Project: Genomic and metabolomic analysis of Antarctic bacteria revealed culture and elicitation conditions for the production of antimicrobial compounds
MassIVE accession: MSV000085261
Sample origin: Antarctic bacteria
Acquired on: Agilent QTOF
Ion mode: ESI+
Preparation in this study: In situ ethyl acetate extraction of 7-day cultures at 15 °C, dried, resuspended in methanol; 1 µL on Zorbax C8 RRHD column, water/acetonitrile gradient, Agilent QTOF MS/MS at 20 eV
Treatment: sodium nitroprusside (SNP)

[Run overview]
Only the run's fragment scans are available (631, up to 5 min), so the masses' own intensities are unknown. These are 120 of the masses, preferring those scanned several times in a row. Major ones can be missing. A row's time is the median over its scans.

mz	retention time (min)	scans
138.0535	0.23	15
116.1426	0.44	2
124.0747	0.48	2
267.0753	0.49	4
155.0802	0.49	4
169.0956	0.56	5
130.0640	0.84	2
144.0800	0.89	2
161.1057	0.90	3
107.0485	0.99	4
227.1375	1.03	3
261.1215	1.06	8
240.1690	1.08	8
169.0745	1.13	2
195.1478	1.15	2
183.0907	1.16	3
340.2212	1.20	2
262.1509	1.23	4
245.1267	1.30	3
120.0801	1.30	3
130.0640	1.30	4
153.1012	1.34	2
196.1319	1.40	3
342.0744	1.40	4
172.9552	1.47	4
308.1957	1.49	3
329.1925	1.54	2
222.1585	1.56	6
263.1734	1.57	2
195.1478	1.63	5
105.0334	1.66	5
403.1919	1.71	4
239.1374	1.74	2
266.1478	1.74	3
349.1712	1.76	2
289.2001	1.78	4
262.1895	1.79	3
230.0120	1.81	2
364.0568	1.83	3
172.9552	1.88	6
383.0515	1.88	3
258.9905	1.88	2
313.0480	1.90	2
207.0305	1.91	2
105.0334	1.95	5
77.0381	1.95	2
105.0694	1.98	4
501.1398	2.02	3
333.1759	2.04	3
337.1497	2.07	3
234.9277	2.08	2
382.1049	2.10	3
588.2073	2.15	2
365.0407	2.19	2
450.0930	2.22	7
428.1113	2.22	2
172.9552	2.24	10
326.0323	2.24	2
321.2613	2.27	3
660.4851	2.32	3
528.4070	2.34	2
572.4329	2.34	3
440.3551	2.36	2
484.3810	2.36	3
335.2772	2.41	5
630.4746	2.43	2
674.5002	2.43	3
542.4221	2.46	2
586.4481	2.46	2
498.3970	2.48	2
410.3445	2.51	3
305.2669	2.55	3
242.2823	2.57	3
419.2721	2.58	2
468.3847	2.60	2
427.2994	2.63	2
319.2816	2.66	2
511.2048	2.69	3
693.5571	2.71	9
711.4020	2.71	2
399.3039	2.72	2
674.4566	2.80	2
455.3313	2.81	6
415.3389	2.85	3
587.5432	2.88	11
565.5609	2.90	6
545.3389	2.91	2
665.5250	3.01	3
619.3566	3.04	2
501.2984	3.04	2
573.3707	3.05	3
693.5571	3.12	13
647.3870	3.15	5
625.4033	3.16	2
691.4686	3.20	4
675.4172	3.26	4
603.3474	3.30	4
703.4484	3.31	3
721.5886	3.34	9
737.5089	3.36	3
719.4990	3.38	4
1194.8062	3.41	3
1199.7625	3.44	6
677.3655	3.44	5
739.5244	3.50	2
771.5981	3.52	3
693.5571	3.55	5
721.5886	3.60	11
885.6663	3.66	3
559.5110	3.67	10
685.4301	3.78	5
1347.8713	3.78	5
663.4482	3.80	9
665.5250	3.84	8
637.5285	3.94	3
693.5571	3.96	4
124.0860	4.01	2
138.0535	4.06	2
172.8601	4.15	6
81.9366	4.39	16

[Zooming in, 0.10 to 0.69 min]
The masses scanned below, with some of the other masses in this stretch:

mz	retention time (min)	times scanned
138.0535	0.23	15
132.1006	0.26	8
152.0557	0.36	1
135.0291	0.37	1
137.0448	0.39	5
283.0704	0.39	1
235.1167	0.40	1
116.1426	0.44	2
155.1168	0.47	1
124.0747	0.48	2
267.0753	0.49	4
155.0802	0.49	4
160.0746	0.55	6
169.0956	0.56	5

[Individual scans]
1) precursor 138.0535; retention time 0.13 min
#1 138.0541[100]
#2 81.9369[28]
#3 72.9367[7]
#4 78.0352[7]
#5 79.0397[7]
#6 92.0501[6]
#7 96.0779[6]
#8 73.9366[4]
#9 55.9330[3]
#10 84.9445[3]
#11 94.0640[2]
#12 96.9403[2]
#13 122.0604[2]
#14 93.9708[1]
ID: Best ion formula, uncertain: C7H8NO2+.

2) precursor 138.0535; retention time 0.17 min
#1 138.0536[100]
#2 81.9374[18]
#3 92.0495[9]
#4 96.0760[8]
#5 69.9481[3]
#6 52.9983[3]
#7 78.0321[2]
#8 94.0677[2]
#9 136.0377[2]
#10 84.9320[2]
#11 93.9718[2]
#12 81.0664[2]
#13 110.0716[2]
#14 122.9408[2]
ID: Losses from the precursor: CH2O2 to 92.0495, C2H4O2 to 78.0321. Ion formula C7H8NO2+; adduct and structure open.

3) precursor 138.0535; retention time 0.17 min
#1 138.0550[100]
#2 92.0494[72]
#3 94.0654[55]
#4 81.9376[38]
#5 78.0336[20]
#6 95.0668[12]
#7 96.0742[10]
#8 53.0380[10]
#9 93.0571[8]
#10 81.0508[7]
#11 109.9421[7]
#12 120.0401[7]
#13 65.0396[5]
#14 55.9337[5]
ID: Ion formula C7H8NO2+; adduct and structure open. Likely class: Pyridines and derivatives.

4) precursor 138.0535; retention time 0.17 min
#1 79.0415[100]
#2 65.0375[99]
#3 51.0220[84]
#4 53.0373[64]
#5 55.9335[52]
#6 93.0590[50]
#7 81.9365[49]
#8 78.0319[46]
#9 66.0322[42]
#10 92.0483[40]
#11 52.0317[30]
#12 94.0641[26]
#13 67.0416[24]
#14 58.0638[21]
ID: Best ion formula, uncertain: C7H8NO2+. Likely class: Pyridines and derivatives.

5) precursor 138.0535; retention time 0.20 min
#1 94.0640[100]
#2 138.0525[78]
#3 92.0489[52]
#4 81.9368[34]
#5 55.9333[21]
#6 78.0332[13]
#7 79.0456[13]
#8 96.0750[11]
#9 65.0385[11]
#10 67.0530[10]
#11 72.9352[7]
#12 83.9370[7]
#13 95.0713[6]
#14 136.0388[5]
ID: Losses from the precursor: CO2 to 94.0640, CH2O2 to 92.0489, C2H4O2 to 78.0332. Small ions: 65.0385 C5H5+.

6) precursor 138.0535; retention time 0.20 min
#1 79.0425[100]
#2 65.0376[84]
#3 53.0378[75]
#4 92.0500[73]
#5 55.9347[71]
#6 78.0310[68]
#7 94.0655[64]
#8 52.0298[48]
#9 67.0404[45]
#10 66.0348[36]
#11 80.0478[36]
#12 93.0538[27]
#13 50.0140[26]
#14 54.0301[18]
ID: Ion formula C7H8NO2+; adduct and structure open.

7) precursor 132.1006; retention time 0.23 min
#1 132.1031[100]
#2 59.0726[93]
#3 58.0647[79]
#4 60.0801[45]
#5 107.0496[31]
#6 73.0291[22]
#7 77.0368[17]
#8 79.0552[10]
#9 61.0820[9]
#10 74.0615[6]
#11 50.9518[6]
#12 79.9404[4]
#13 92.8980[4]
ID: Small ions: 60.0801 C3H10N+, 58.0647 C3H8N+. Formula candidates: C6H14NO2+ 0.43.

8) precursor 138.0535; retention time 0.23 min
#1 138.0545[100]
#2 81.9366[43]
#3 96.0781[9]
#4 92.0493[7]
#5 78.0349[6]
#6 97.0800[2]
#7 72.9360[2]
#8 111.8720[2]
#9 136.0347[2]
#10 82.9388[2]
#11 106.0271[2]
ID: Losses from the precursor: CH2O2 to 92.0493. Ion formula C7H8NO2+; adduct and structure open. A better scan would help confirm this.

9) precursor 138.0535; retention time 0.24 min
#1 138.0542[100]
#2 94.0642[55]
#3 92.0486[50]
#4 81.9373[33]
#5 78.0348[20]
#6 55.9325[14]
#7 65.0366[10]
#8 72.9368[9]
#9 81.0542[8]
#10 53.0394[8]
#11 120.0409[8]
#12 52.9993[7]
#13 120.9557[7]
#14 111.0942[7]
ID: Ion formula C7H8NO2+; adduct and structure open. Likely class: Pyridines and derivatives.

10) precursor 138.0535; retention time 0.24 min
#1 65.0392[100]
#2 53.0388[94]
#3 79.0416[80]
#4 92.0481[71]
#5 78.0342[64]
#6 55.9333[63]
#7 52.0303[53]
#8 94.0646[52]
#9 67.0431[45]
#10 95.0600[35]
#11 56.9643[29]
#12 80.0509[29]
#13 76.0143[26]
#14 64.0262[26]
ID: Ion formula C7H8NO2+; adduct and structure open. Likely class: Pyridines and derivatives.

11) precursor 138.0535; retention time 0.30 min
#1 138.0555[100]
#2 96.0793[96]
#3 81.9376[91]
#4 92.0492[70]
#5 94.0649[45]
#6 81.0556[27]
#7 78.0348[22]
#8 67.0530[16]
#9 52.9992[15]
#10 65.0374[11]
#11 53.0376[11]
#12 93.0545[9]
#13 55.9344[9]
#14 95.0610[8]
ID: Losses from the precursor: CO2 to 94.0649, CH2O2 to 92.0492. Ion formula C7H8NO2+; adduct and structure open. A better scan would help confirm this.

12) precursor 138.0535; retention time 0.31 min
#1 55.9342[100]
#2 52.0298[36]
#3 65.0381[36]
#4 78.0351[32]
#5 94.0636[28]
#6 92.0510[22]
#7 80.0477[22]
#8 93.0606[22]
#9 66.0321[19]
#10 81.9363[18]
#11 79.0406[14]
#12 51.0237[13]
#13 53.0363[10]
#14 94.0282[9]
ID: Losses from the precursor: CO2 to 94.0636. Ion formula C7H8NO2+; adduct and structure open. Likely class: Pyridines and derivatives.

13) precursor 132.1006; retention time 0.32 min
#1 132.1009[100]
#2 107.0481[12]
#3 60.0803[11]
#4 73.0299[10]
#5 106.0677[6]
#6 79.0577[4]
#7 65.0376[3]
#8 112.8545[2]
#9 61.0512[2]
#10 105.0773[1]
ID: Ion formula C6H14NO2+; adduct and structure open. A better scan would help confirm this.

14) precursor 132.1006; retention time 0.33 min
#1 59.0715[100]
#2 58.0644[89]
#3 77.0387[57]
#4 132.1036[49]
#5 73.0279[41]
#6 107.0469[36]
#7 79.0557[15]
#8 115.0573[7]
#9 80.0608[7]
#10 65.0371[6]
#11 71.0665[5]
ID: Losses from the precursor: C3H9N to 73.0279. Likely formula C6H13NO2 ([M+H]+, ion C6H14NO2+).
Ranked candidates for C6H13NO2 [M+H]+: Beta-alanine betaine, C[N+](C)(C)CCC(=O)[O-]: 0.54; none of these: 0.46

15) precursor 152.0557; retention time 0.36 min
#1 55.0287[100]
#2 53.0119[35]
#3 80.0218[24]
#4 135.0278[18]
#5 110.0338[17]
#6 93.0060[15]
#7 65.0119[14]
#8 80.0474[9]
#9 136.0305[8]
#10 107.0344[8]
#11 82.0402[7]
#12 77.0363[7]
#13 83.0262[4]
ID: [M+H]+, C5H5N5O, N=c1nc(O)c2nc[nH]c2[nH]1, guanine [level 2] Isomers are not excluded. Class: Organoheterocyclic compounds / Imidazopyrimidines.

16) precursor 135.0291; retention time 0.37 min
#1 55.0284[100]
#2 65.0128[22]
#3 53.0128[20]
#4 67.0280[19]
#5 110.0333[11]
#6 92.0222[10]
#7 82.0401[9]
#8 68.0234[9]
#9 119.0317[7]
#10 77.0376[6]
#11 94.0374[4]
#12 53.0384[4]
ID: Elutes with scan 15, and together they fit one molecule, C5H5N5O, as [M+H]+ there and [M+H-NH3]+ here. So this ion is probably C5H3N4O+.

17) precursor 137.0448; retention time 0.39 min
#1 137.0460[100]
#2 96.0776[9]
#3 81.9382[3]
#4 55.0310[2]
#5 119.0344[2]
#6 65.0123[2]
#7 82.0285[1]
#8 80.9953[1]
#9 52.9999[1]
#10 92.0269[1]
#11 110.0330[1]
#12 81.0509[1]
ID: Losses from the precursor: H2O to 119.0344. Best ion formula, uncertain: C5H5N4O+.

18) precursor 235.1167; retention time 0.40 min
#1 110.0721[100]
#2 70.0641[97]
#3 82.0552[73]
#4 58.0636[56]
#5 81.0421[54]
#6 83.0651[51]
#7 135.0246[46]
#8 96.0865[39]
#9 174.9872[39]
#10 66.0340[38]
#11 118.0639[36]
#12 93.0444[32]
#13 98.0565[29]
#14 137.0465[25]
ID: [M+H]+ of C11H14N4O2; best candidate, uncertain: Cyclo(his-pro), O=C1C(Cc2cnc[nH]2)N=C(O)C2CCCN12. Some main peaks are unassigned, so the spectrum may be mixed.

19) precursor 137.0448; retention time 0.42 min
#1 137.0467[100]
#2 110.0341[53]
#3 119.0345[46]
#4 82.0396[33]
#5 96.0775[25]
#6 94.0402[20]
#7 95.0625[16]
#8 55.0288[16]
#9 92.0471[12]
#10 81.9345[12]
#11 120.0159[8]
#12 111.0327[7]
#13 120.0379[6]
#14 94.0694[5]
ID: Likely formula C5H4N4O ([M+H]+, ion C5H5N4O+).
Ranked candidates for C5H4N4O [M+H]+: Allopurinol, Oc1ncnc2n[nH]cc12: 0.22; Hypoxanthine, Oc1ncnc2nc[nH]c12: 0.09; 3-hydroxyimidazo[4,5-b]pyrazine, On1cnc2nccnc21: 0.06; none of these: 0.63

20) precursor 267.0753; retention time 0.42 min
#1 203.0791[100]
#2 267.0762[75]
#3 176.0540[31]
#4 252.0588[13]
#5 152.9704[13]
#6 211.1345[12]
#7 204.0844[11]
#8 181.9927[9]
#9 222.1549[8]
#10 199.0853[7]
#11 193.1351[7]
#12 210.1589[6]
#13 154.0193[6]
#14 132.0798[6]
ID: Best ion formula, uncertain: C10H16N2NaO3S+. A better scan would help confirm this.
Ranked candidates for C10H16N2O3S [M+Na]+: Cyclo(L-Pro-OMet), C[S+]([O-])CCC1NC(=O)C2CCCN2C1=O: 0.26; none of these: 0.74

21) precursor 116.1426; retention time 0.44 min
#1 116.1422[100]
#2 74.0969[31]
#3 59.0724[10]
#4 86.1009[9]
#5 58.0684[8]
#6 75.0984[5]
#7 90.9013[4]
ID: Ion formula C7H18N+; adduct and structure open. Likely class: Organonitrogen compounds.
Ranked candidates for C7H18N [M]+: ethyl-dimethyl-propan-2-ylazanium, CC[N+](C)(C)C(C)C: 0.12; ethyl-dimethyl-propylazanium, CCC[N+](C)(C)CC: 0.11; none of these: 0.77

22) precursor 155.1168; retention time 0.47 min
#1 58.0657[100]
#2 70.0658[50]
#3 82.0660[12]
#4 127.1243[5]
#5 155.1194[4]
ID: Likely formula C8H14N2O ([M+H]+, ion C8H15N2O+).
Ranked candidates for C8H14N2O [M+H]+: CC1(C)NC(=O)C2CCCN21: 0.13; none of these: 0.87

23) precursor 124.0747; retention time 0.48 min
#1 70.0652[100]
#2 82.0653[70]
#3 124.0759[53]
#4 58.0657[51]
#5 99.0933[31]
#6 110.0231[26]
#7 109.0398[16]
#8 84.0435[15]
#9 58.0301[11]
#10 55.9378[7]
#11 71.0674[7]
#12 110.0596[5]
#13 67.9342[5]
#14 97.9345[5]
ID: Losses from the precursor: C2H2O to 82.0653. Likely formula C7H9NO ([M+H]+, ion C7H10NO+).
Ranked candidates for C7H9NO [M+H]+: 2-Acetyl-1-methylpyrrole, CC(=O)c1cccn1C: 0.13; 1-but-3-yn-2-ylazetidin-3-one, C#CC(C)N1CC(=O)C1: 0.05; 4-methyl-4-azatricyclo[3.2.0.01,3]heptan-7-one, CN1C2CC(=O)C23CC13: 0.05; none of these: 0.77

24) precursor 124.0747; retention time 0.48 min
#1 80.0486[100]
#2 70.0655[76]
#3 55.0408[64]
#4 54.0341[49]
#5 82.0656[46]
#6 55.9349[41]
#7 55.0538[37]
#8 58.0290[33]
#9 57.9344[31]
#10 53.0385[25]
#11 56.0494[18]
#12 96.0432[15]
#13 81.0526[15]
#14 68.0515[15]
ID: Losses from the precursor: C2H4 to 96.0432. Best ion formula, uncertain: C7H10NO+.

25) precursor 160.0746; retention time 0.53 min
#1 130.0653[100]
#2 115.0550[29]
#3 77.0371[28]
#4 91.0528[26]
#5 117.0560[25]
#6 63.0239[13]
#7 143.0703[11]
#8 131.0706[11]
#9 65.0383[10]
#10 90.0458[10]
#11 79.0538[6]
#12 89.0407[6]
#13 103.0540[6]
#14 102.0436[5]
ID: Losses from the precursor: CH2O to 130.0653. [M+H]+ of C10H9NO; best candidate, uncertain: quinolin-4-ylmethanol, OCc1ccnc2ccccc12.
Ranked candidates for C10H9NO [M+H]+: quinolin-4-ylmethanol, OCc1ccnc2ccccc12: 0.68; none of these: 0.32

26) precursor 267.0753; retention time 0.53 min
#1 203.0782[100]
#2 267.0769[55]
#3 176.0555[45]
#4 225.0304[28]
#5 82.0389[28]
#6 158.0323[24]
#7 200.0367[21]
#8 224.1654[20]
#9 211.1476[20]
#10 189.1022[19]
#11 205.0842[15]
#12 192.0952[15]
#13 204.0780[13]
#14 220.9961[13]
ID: Losses from the precursor: C3H6 to 225.0304. Best ion formula, uncertain: C10H16N2NaO3S+. A better scan would help confirm this.
Ranked candidates for C10H16N2O3S [M+Na]+: Cyclo(L-Pro-OMet), C[S+]([O-])CCC1NC(=O)C2CCCN2C1=O: 0.26; none of these: 0.74

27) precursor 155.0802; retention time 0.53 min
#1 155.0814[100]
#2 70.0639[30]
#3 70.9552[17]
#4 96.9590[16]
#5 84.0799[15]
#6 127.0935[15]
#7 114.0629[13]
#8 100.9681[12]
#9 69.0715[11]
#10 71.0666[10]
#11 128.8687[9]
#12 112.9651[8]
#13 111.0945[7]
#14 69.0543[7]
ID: Ion formula C7H11N2O2+; adduct and structure open. A better scan would help confirm this.

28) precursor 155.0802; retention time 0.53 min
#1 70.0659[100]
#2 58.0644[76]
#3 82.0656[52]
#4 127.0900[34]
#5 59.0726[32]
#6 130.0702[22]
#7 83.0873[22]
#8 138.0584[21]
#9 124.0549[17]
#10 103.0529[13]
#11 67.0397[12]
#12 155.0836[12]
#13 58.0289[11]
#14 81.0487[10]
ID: Likely formula C7H10N2O2 ([M+H]+, ion C7H11N2O2+).
Ranked candidates for C7H10N2O2 [M+H]+: Cyclo-prolylglycine, O=C1NCC(=O)N2CCCC12: 0.22; 4-prop-2-enylpiperazine-2,6-dione, C=CCN1CC(=O)NC(=O)C1: 0.08; 6-ethyl-3a,4,5,6-tetrahydropyrrolo[3,4-c][1,2]oxazol-3-one, CCC1NCC2C(=O)ON=C12: 0.05; none of these: 0.65

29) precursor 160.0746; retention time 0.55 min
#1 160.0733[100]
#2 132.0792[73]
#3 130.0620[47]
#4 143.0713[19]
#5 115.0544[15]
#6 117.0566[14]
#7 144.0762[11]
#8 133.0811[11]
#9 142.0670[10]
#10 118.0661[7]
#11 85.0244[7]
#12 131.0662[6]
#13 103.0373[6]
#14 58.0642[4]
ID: Losses from the precursor: CO to 132.0792, CH3NO to 115.0544. Small ions: 115.0544 C9H7+.

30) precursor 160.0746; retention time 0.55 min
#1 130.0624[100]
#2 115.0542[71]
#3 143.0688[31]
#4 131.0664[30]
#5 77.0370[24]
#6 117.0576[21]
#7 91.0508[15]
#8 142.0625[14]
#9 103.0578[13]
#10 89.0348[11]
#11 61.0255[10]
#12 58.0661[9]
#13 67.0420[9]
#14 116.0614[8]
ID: Losses from the precursor: CH3NO to 115.0542. Ion formula C10H10NO+; adduct and structure open. A better scan would help confirm this.

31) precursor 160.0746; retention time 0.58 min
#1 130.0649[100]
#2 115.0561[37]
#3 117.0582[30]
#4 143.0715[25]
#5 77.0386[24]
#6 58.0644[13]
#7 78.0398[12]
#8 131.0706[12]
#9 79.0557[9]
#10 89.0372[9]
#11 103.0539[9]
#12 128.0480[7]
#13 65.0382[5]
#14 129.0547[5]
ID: Losses from the precursor: CH2O to 130.0649. [M+H]+ of C10H9NO; best candidate, uncertain: quinolin-4-ylmethanol, OCc1ccnc2ccccc12. Likely class: Quinolines and derivatives.
Ranked candidates for C10H9NO [M+H]+: quinolin-4-ylmethanol, OCc1ccnc2ccccc12: 0.55; none of these: 0.45

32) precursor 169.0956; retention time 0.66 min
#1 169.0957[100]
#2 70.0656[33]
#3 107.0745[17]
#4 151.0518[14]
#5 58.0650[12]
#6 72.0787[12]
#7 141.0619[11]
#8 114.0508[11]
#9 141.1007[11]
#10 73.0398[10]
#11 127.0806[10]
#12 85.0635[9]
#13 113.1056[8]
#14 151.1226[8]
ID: Losses from the precursor: CO to 141.1007. Ion formula C8H13N2O2+; adduct and structure open. A better scan would help confirm this.

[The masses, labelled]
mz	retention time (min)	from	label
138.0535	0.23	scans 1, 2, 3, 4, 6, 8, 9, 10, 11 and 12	tentatively C7H8NO2+
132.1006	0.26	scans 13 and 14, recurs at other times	probably C6H13NO2 [M+H]+ (perhaps background, or a peak's tail)
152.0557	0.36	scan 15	putatively guanine, C5H5N5O [M+H]+
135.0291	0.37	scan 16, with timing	probably [M+H-NH3]+ of the molecule that gives 152.0557 (putatively guanine)
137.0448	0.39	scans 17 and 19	probably C5H4N4O [M+H]+
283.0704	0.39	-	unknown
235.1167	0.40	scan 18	tentatively Cyclo(his-pro), C11H14N4O2 [M+H]+ (the spectrum may be mixed)
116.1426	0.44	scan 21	C7H18N+
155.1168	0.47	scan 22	probably C8H14N2O [M+H]+
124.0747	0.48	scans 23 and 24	probably C7H9NO [M+H]+
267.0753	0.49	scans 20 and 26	tentatively C10H16N2NaO3S+
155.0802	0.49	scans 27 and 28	probably C7H10N2O2 [M+H]+
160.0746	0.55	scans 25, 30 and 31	tentatively quinolin-4-ylmethanol, C10H9NO [M+H]+
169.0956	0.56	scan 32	probably C8H13N2O2+

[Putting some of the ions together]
- At 0.36 min, 2 masses probably come from one molecule, putatively guanine (C5H5N5O): 152.0557 [M+H]+ and 135.0291 [M+H-NH3]+.